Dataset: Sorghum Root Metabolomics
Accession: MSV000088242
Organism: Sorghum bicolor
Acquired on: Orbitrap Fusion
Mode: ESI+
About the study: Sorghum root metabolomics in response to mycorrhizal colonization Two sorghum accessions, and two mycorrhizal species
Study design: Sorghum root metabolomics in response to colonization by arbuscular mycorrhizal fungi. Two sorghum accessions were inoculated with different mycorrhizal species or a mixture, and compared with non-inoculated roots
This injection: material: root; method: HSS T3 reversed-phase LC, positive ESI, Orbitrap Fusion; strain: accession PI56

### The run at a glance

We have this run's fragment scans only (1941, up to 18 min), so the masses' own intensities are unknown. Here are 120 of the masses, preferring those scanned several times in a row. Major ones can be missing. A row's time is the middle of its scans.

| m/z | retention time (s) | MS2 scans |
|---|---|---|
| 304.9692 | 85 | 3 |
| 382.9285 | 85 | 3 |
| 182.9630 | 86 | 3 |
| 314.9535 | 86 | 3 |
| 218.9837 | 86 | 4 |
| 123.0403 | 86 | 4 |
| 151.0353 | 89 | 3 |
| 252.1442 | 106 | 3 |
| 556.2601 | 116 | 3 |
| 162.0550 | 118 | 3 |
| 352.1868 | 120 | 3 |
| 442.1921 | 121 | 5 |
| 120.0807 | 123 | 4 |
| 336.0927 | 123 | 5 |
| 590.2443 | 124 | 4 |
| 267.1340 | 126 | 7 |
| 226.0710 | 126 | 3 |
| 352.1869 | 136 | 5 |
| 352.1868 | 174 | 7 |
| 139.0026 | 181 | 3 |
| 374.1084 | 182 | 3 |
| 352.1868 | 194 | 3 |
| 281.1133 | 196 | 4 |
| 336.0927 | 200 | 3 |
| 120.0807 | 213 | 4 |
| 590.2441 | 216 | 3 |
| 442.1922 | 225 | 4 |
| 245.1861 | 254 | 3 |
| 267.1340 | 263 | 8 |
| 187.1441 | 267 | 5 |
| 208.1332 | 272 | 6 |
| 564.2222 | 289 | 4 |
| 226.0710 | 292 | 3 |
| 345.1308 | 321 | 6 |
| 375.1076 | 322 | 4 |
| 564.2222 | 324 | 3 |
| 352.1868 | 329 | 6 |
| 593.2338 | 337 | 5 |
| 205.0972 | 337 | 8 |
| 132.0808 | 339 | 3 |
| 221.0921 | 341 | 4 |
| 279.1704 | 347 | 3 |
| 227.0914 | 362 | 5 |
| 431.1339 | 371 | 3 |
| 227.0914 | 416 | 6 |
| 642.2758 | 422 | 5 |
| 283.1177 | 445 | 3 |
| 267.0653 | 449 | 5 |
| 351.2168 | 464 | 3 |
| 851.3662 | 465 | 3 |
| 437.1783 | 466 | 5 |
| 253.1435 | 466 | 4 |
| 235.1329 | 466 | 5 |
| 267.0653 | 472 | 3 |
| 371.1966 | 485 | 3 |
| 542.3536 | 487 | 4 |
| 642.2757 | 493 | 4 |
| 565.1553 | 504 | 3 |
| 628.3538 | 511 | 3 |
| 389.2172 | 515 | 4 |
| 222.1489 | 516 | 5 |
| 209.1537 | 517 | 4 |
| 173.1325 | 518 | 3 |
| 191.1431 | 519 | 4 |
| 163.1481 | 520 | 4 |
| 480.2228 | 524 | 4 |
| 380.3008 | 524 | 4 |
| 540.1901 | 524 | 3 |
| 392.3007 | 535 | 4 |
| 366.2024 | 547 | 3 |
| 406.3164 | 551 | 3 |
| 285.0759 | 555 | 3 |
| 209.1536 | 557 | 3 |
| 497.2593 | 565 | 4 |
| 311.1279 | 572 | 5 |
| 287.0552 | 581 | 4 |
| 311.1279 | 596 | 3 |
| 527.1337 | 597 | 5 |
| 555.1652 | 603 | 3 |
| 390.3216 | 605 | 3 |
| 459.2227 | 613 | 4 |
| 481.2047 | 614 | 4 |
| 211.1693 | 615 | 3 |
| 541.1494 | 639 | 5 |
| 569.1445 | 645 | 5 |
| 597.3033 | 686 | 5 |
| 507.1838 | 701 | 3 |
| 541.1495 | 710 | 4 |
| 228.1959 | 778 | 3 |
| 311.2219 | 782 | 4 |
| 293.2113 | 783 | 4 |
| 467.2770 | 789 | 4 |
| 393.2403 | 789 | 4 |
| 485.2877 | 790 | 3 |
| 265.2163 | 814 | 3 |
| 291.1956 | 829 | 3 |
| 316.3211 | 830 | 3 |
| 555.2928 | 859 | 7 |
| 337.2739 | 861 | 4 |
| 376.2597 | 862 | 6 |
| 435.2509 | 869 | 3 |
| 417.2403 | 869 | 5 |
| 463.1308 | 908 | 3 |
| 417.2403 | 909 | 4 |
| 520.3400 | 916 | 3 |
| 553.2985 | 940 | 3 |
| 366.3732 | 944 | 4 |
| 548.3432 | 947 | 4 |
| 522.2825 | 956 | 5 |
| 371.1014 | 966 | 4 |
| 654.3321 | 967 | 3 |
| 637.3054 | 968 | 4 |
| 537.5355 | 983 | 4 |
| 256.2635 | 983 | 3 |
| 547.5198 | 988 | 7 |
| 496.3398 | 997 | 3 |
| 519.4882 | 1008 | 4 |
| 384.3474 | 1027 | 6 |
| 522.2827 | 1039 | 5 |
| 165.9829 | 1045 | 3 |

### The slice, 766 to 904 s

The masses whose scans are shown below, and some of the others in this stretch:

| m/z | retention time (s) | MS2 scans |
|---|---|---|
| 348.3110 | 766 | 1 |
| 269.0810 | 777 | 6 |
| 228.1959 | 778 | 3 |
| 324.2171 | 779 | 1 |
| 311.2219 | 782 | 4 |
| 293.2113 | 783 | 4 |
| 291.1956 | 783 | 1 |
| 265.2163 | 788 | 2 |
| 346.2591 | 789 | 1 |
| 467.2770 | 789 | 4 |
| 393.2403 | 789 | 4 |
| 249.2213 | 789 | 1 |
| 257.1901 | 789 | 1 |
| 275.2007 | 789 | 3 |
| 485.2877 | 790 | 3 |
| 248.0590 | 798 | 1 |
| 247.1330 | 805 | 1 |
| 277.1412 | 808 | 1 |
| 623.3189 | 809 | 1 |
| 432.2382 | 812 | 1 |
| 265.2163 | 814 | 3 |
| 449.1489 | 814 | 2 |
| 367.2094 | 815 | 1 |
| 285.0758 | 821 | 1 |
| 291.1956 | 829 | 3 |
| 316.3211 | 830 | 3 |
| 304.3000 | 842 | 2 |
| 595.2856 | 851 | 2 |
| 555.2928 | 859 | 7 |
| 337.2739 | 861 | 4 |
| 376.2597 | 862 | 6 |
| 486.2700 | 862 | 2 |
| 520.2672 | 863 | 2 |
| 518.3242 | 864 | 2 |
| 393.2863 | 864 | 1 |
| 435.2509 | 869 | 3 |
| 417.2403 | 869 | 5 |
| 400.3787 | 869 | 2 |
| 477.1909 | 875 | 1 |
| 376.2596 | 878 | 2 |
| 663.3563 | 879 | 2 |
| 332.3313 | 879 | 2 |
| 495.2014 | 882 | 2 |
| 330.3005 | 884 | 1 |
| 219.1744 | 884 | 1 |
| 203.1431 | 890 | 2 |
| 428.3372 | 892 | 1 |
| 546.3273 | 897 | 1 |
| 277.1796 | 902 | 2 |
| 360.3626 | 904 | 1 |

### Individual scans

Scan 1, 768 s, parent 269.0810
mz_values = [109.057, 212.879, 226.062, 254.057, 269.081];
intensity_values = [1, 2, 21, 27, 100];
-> Likely formula C16H12O4 ([M+H]+, ion C16H13O4+). Estimated probability 0.92. Class: Flavonoids.
Ranked candidates for C16H12O4 [M+H]+:
0.12 Tectochrysin, COc1cc(O)c2c(=O)cc(-c3ccccc3)oc2c1
0.04 Trigraecum, COc1cc2c(=O)cc(-c3ccccc3)oc2cc1O
0.04 2-(5-hydroxy-2-methoxyphenyl)chromen-4-one, COc1ccc(O)cc1-c1cc(=O)c2ccccc2o1
0.80 something else
Fragment ions:
m/z 269.081 C16H13O4+ (precursor)
m/z 254.057 C15H10O4+•
m/z 226.062 C14H10O3+•

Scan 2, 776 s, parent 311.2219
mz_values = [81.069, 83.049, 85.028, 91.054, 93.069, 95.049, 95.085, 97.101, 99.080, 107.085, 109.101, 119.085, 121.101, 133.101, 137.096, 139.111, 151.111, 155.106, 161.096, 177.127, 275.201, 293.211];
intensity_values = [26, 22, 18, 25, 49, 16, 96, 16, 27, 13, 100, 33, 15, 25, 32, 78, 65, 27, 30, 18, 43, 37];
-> Ion formula C18H31O4+; adduct and structure open. Estimated probability 1.00.
Fragment ions:
m/z 293.211 C18H29O3+ (loss of H2O)
m/z 275.201 C18H27O2+ (loss of 2 H2O)
m/z 177.127 C12H17O+
m/z 161.096 C11H13O+
m/z 155.106 C9H15O2+
m/z 151.111 C10H15O+
m/z 139.111 C9H15O+
m/z 137.096 C9H13O+
m/z 133.101 C10H13+
m/z 121.101 C9H13+
m/z 119.085 C9H11+
m/z 109.101 C8H13+
m/z 107.085 C8H11+
m/z 99.080 C6H11O+
m/z 97.101 C7H13+
m/z 95.085 C7H11+
m/z 95.049 C6H7O+
m/z 93.069 C7H9+
m/z 91.054 C7H7+
m/z 85.028 C4H5O2+
m/z 83.049 C5H7O+
m/z 81.069 C6H9+

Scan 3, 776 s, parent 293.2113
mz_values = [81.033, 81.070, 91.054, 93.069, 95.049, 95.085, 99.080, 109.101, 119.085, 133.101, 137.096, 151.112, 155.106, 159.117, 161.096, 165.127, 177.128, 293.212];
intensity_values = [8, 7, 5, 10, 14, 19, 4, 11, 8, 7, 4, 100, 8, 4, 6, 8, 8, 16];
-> Ion formula C18H29O3+; adduct and structure open. Estimated probability 1.00.
Fragment ions:
m/z 293.212 C18H29O3+ (precursor)
m/z 177.128 C12H17O+
m/z 165.127 C11H17O+
m/z 161.096 C11H13O+
m/z 159.117 C12H15+
m/z 155.106 C9H15O2+
m/z 151.112 C10H15O+
m/z 137.096 C9H13O+
m/z 133.101 C10H13+
m/z 119.085 C9H11+
m/z 109.101 C8H13+
m/z 99.080 C6H11O+
m/z 95.085 C7H11+
m/z 95.049 C6H7O+
m/z 93.069 C7H9+
m/z 91.054 C7H7+
m/z 81.070 C6H9+
m/z 81.033 C5H5O+

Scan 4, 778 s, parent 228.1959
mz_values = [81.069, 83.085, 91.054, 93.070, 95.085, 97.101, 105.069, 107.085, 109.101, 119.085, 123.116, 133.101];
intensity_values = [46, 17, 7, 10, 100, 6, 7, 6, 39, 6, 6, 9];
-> Ion formula C13H26NO2+; adduct and structure open. Estimated probability 1.00.
Fragment ions:
m/z 133.101 C10H13+
m/z 123.116 C9H15+
m/z 119.085 C9H11+
m/z 109.101 C8H13+
m/z 107.085 C8H11+
m/z 105.069 C8H9+
m/z 97.101 C7H13+
m/z 95.085 C7H11+
m/z 93.070 C7H9+
m/z 91.054 C7H7+
m/z 83.085 C6H11+
m/z 81.069 C6H9+

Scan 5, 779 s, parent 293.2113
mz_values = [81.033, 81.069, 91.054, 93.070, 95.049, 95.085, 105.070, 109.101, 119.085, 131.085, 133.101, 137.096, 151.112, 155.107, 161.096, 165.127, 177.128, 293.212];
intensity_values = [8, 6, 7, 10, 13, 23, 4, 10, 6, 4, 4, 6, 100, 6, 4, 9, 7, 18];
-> Ion formula C18H29O3+; adduct and structure open. Estimated probability 1.00.
Fragment ions:
m/z 293.212 C18H29O3+ (precursor)
m/z 177.128 C12H17O+
m/z 165.127 C11H17O+
m/z 161.096 C11H13O+
m/z 155.107 C9H15O2+
m/z 151.112 C10H15O+
m/z 137.096 C9H13O+
m/z 133.101 C10H13+
m/z 131.085 C10H11+
m/z 119.085 C9H11+
m/z 109.101 C8H13+
m/z 105.070 C8H9+
m/z 95.085 C7H11+
m/z 95.049 C6H7O+
m/z 93.070 C7H9+
m/z 91.054 C7H7+
m/z 81.069 C6H9+
m/z 81.033 C5H5O+

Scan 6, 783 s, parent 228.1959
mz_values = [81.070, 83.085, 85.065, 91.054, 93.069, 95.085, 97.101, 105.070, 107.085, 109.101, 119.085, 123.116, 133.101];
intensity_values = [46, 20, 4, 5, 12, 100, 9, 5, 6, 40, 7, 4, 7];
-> Ion formula C13H26NO2+; adduct and structure open. Estimated probability 1.00.
Fragment ions:
m/z 133.101 C10H13+
m/z 123.116 C9H15+
m/z 119.085 C9H11+
m/z 109.101 C8H13+
m/z 107.085 C8H11+
m/z 105.070 C8H9+
m/z 97.101 C7H13+
m/z 95.085 C7H11+
m/z 93.069 C7H9+
m/z 91.054 C7H7+
m/z 85.065 C5H9O+
m/z 83.085 C6H11+
m/z 81.070 C6H9+

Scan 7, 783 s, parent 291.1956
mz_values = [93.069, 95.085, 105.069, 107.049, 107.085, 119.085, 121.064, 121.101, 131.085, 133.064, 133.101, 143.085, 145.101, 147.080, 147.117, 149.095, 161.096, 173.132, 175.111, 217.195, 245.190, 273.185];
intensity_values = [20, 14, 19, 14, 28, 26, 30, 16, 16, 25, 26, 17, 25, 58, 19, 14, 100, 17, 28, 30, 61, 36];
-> Level 3: related to the [M+H-H2O]+ ion of 7-hydroxy-1,4a-dimethyl-9-oxo-7-propan-2-yl-2,3,4,4b,5,6,10,10a-octahydrophenanthrene-1-carboxylic acid, CC(C)C1(O)C=C2C(=O)CC3C(C)(C(=O)O)CCCC3(C)C2CC1, with -C2H2 (-26.0157 Da). That gives C18H27O3+. The scaffold is a hypothesis.
Fragment ions:
m/z 273.185 C18H25O2+ (loss of H2O)
m/z 245.190 C17H25O+ (loss of CH2O2)
m/z 217.195 C16H25+ (loss of C2H2O3)
m/z 175.111 C12H15O+
m/z 173.132 C13H17+
m/z 161.096 C11H13O+
m/z 149.095 C10H13O+
m/z 147.117 C11H15+
m/z 147.080 C10H11O+
m/z 145.101 C11H13+
m/z 143.085 C11H11+
m/z 133.101 C10H13+
m/z 133.064 C9H9O+
m/z 131.085 C10H11+
m/z 121.101 C9H13+
m/z 121.064 C8H9O+
m/z 119.085 C9H11+
m/z 107.085 C8H11+
m/z 105.069 C8H9+
m/z 95.085 C7H11+
m/z 93.069 C7H9+

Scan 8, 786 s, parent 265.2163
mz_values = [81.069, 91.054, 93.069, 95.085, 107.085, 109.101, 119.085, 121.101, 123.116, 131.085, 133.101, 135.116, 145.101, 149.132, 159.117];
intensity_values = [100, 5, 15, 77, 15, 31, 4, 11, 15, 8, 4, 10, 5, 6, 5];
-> Ion formula C17H29O2+; adduct and structure open. Estimated probability 1.00.
Fragment ions:
m/z 149.132 C11H17+
m/z 145.101 C11H13+
m/z 135.116 C10H15+
m/z 133.101 C10H13+
m/z 131.085 C10H11+
m/z 123.116 C9H15+
m/z 121.101 C9H13+
m/z 119.085 C9H11+
m/z 109.101 C8H13+
m/z 107.085 C8H11+
m/z 95.085 C7H11+
m/z 93.069 C7H9+
m/z 91.054 C7H7+
m/z 81.069 C6H9+

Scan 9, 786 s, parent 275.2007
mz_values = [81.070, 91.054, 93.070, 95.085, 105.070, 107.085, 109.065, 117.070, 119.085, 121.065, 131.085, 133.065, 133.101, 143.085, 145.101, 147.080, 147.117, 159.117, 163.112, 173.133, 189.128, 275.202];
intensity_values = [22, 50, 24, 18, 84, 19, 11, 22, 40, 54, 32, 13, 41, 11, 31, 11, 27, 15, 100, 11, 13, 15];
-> Ion formula C18H27O2+; adduct and structure open. Estimated probability 1.00.
Fragment ions:
m/z 275.202 C18H27O2+ (precursor)
m/z 189.128 C13H17O+ (loss of C5H10O)
m/z 163.112 C11H15O+
m/z 159.117 C12H15+
m/z 147.117 C11H15+
m/z 147.080 C10H11O+
m/z 145.101 C11H13+
m/z 143.085 C11H11+
m/z 133.101 C10H13+
m/z 133.065 C9H9O+
m/z 131.085 C10H11+
m/z 121.065 C8H9O+
m/z 119.085 C9H11+
m/z 117.070 C9H9+
m/z 109.065 C7H9O+
m/z 107.085 C8H11+
m/z 105.070 C8H9+
m/z 95.085 C7H11+
m/z 93.070 C7H9+
m/z 91.054 C7H7+
m/z 81.070 C6H9+

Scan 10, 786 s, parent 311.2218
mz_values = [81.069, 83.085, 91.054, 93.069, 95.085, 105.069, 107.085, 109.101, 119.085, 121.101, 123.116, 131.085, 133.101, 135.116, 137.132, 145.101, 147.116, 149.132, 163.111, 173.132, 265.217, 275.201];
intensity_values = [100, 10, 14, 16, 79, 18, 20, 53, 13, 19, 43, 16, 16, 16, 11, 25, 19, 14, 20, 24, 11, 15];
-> Ion formula C18H31O4+; adduct and structure open. Estimated probability 1.00.
Fragment ions:
m/z 163.111 C11H15O+
m/z 149.132 C11H17+
m/z 147.116 C11H15+
m/z 145.101 C11H13+
m/z 137.132 C10H17+
m/z 135.116 C10H15+
m/z 133.101 C10H13+
m/z 131.085 C10H11+
m/z 123.116 C9H15+
m/z 121.101 C9H13+
m/z 119.085 C9H11+
m/z 109.101 C8H13+
m/z 107.085 C8H11+
m/z 105.069 C8H9+
m/z 95.085 C7H11+
m/z 93.069 C7H9+
m/z 91.054 C7H7+
m/z 83.085 C6H11+
m/z 81.069 C6H9+

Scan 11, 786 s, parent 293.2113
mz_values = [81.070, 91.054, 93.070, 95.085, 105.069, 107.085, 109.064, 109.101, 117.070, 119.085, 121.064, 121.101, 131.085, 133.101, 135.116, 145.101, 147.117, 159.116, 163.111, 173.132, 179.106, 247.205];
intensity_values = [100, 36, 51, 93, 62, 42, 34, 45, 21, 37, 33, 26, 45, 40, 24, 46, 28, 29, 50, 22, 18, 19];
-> Ion formula C18H29O3+; adduct and structure open. Estimated probability 1.00.
Fragment ions:
m/z 247.205 C17H27O+ (loss of CH2O2)
m/z 179.106 C11H15O2+
m/z 173.132 C13H17+
m/z 163.111 C11H15O+
m/z 159.116 C12H15+
m/z 147.117 C11H15+
m/z 145.101 C11H13+
m/z 135.116 C10H15+
m/z 133.101 C10H13+
m/z 131.085 C10H11+
m/z 121.101 C9H13+
m/z 121.064 C8H9O+
m/z 119.085 C9H11+
m/z 117.070 C9H9+
m/z 109.101 C8H13+
m/z 109.064 C7H9O+
m/z 107.085 C8H11+
m/z 105.069 C8H9+
m/z 95.085 C7H11+
m/z 93.070 C7H9+
m/z 91.054 C7H7+
m/z 81.070 C6H9+

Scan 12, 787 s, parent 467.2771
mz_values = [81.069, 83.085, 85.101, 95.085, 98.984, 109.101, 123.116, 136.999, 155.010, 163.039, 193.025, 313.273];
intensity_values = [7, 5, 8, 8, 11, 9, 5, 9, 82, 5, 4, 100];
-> Ion formula C22H44O8P+; adduct and structure open. Estimated probability 0.95. Class: Glycerophospholipids.
Fragment ions:
m/z 313.273 C19H37O3+
m/z 193.025 C6H10O5P+
m/z 163.039 C9H7O3+
m/z 155.010 C3H8O5P+
m/z 136.999 C3H6O4P+
m/z 123.116 C9H15+
m/z 109.101 C8H13+
m/z 98.984 H4O4P+
m/z 95.085 C7H11+
m/z 85.101 C6H13+
m/z 83.085 C6H11+
m/z 81.069 C6H9+

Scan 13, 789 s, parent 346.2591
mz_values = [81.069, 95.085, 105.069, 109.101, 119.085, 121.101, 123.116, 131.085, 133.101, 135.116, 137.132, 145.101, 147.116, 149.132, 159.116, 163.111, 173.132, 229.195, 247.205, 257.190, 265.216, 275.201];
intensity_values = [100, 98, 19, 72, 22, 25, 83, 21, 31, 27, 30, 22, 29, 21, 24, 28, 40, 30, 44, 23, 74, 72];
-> Likely formula C18H32O5 ([M+NH4]+, ion C18H36NO5+). Estimated probability 0.99. Class: Fatty Acyls.
Fragment ions:
m/z 275.201 C18H27O2+
m/z 265.216 C17H29O2+
m/z 257.190 C18H25O+
m/z 247.205 C17H27O+
m/z 229.195 C17H25+
m/z 173.132 C13H17+
m/z 163.111 C11H15O+
m/z 159.116 C12H15+
m/z 149.132 C11H17+
m/z 147.116 C11H15+
m/z 145.101 C11H13+
m/z 137.132 C10H17+
m/z 135.116 C10H15+
m/z 133.101 C10H13+
m/z 131.085 C10H11+
m/z 123.116 C9H15+
m/z 121.101 C9H13+
m/z 119.085 C9H11+
m/z 109.101 C8H13+
m/z 105.069 C8H9+
m/z 95.085 C7H11+
m/z 81.069 C6H9+

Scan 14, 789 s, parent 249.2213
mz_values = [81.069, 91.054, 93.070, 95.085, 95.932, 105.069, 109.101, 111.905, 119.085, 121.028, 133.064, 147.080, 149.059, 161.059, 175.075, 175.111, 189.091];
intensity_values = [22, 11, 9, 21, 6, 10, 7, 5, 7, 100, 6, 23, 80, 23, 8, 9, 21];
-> Tentative composition C17H29O+. The call may need more than this one scan. Much of the strong signal is not assigned to this ion.

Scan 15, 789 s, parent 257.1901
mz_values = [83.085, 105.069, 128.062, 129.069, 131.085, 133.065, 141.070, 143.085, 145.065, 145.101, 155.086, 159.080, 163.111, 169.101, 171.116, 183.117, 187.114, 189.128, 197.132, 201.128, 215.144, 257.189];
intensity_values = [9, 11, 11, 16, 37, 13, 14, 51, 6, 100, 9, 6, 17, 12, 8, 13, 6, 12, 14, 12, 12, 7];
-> Ion formula C18H25O+; adduct and structure open. Estimated probability 0.99.
Fragment ions:
m/z 257.189 C18H25O+ (precursor)
m/z 197.132 C15H17+ (loss of C3H8O)
m/z 189.128 C13H17O+ (loss of C5H8)
m/z 183.117 C14H15+ (loss of C4H10O)
m/z 171.116 C13H15+ (loss of C5H10O)
m/z 169.101 C13H13+ (loss of C5H12O)
m/z 163.111 C11H15O+ (loss of C7H10)
m/z 159.080 C11H11O+ (loss of C7H14)
m/z 155.086 C12H11+
m/z 145.101 C11H13+
m/z 145.065 C10H9O+
m/z 143.085 C11H11+
m/z 141.070 C11H9+
m/z 133.065 C9H9O+
m/z 131.085 C10H11+
m/z 129.069 C10H9+
m/z 128.062 C10H8+•
m/z 105.069 C8H9+
m/z 83.085 C6H11+

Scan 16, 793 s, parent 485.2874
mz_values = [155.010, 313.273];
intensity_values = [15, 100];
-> C22H45O9P, [M+H]+: LPG 16:0 or an isomer (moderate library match). Class: lysophosphatidylglycerol.
Fragment ions:
m/z 313.273 C19H37O3+
m/z 155.010 C3H8O5P+

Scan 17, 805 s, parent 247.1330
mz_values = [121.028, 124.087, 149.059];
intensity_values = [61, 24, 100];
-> Ion formula C15H19O3+; adduct and structure open. Estimated probability 1.00.
Fragment ions:
m/z 149.059 C9H9O2+ (loss of C6H10O)
m/z 121.028 C7H5O2+

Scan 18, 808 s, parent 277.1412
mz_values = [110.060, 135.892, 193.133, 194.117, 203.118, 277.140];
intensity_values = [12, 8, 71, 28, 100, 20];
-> Ion formula C14H22NaO4+; adduct and structure open. Another ion of the same compound would help confirm this. Much of the strong signal is not assigned to this ion.

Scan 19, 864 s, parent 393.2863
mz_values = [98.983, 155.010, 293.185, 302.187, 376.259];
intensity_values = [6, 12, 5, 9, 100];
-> Tentative composition C21H37N4O3+. Estimated probability 0.68.
Ranked candidates for C21H33N3O3 [M+NH4]+:
0.50 CC(C)(C)C(=O)Nc1cc(NC(=O)C(C)(C)C)cc(NC(=O)C(C)(C)C)c1
0.50 something else
Fragment ions:
m/z 376.259 C21H34N3O3+ (loss of NH3)
m/z 293.185 C16H25N2O3+

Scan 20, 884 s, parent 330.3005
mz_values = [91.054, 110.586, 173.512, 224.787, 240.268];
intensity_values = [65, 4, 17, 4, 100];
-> Likely formula C19H39NO3 ([M+H]+, ion C19H40NO3+). Estimated probability 0.71.
Fragment ions:
m/z 240.268 C16H34N+ (loss of C3H6O3)
m/z 91.054 C7H7+

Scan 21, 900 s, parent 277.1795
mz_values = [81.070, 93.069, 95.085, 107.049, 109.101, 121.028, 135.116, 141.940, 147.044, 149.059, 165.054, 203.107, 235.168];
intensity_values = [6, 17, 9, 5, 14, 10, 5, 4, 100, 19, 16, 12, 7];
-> Tentative composition C17H25O3+. Estimated probability 0.74.
Fragment ions:
m/z 235.168 C15H23O2+ (loss of C2H2O)
m/z 203.107 C13H15O2+ (loss of C4H10O)
m/z 165.054 C9H9O3+
m/z 149.059 C9H9O2+
m/z 147.044 C9H7O2+
m/z 135.116 C10H15+
m/z 121.028 C7H5O2+
m/z 109.101 C8H13+
m/z 107.049 C7H7O+
m/z 95.085 C7H11+
m/z 93.069 C7H9+
m/z 81.070 C6H9+

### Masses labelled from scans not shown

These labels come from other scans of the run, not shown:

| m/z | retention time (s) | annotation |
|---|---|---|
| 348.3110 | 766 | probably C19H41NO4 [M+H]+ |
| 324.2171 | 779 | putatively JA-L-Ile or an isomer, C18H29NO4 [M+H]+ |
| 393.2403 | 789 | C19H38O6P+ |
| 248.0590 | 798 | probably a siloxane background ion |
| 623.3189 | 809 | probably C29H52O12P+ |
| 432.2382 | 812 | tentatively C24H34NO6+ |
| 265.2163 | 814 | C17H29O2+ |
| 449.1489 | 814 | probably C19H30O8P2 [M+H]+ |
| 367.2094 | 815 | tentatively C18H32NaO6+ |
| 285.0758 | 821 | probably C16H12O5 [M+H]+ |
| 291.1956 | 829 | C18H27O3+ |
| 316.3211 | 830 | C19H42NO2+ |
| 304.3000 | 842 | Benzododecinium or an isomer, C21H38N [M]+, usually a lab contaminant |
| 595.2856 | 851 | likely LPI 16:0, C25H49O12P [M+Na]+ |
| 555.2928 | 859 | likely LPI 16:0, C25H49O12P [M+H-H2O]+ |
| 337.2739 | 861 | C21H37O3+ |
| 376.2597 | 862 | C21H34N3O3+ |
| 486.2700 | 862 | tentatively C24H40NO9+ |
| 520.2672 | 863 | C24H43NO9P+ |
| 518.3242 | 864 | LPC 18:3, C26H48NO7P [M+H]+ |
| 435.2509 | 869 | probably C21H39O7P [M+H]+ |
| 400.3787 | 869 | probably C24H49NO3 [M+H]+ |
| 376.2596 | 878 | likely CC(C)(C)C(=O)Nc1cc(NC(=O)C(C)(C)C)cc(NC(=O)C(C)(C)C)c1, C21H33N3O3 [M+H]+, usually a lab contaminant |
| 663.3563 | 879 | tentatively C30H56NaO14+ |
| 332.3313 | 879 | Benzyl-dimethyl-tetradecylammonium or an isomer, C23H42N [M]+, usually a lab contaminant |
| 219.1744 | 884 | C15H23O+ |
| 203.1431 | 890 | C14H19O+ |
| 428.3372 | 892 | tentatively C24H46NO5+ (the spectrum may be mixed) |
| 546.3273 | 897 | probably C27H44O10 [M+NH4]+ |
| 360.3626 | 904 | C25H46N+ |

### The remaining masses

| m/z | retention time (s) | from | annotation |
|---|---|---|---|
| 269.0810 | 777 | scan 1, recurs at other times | probably C16H12O4 [M+H]+ (perhaps background, or a peak's tail) |
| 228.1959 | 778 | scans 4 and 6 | C13H26NO2+ |
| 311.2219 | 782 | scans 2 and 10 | C18H31O4+ |
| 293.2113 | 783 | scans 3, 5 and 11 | C18H29O3+ |
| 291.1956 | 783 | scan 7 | C18H27O3+ |
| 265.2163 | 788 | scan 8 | C17H29O2+ |
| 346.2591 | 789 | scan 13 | probably C18H32O5 [M+NH4]+ |
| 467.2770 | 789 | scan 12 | C22H44O8P+ |
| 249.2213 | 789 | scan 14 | tentatively C17H29O+ (the spectrum may be mixed) |
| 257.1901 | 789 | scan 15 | C18H25O+ |
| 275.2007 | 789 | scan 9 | C18H27O2+ |
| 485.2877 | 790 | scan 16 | tentatively LPG 16:0 or an isomer, C22H45O9P [M+H]+ |
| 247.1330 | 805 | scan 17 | C15H19O3+ |
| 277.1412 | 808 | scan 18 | probably C14H22NaO4+ (the spectrum may be mixed) |
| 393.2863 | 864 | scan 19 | tentatively C21H37N4O3+ |
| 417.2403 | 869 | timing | probably [M+H-H2O]+ of the molecule that gives 435.2509 (C21H39O7P) |
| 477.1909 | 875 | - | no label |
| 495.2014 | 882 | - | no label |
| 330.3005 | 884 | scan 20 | probably C19H39NO3 [M+H]+ |
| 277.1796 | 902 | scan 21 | tentatively C17H25O3+ |

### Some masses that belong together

- At 869 s, 2 masses probably come from one molecule, C21H39O7P: 435.2509 [M+H]+ and 417.2403 [M+H-H2O]+.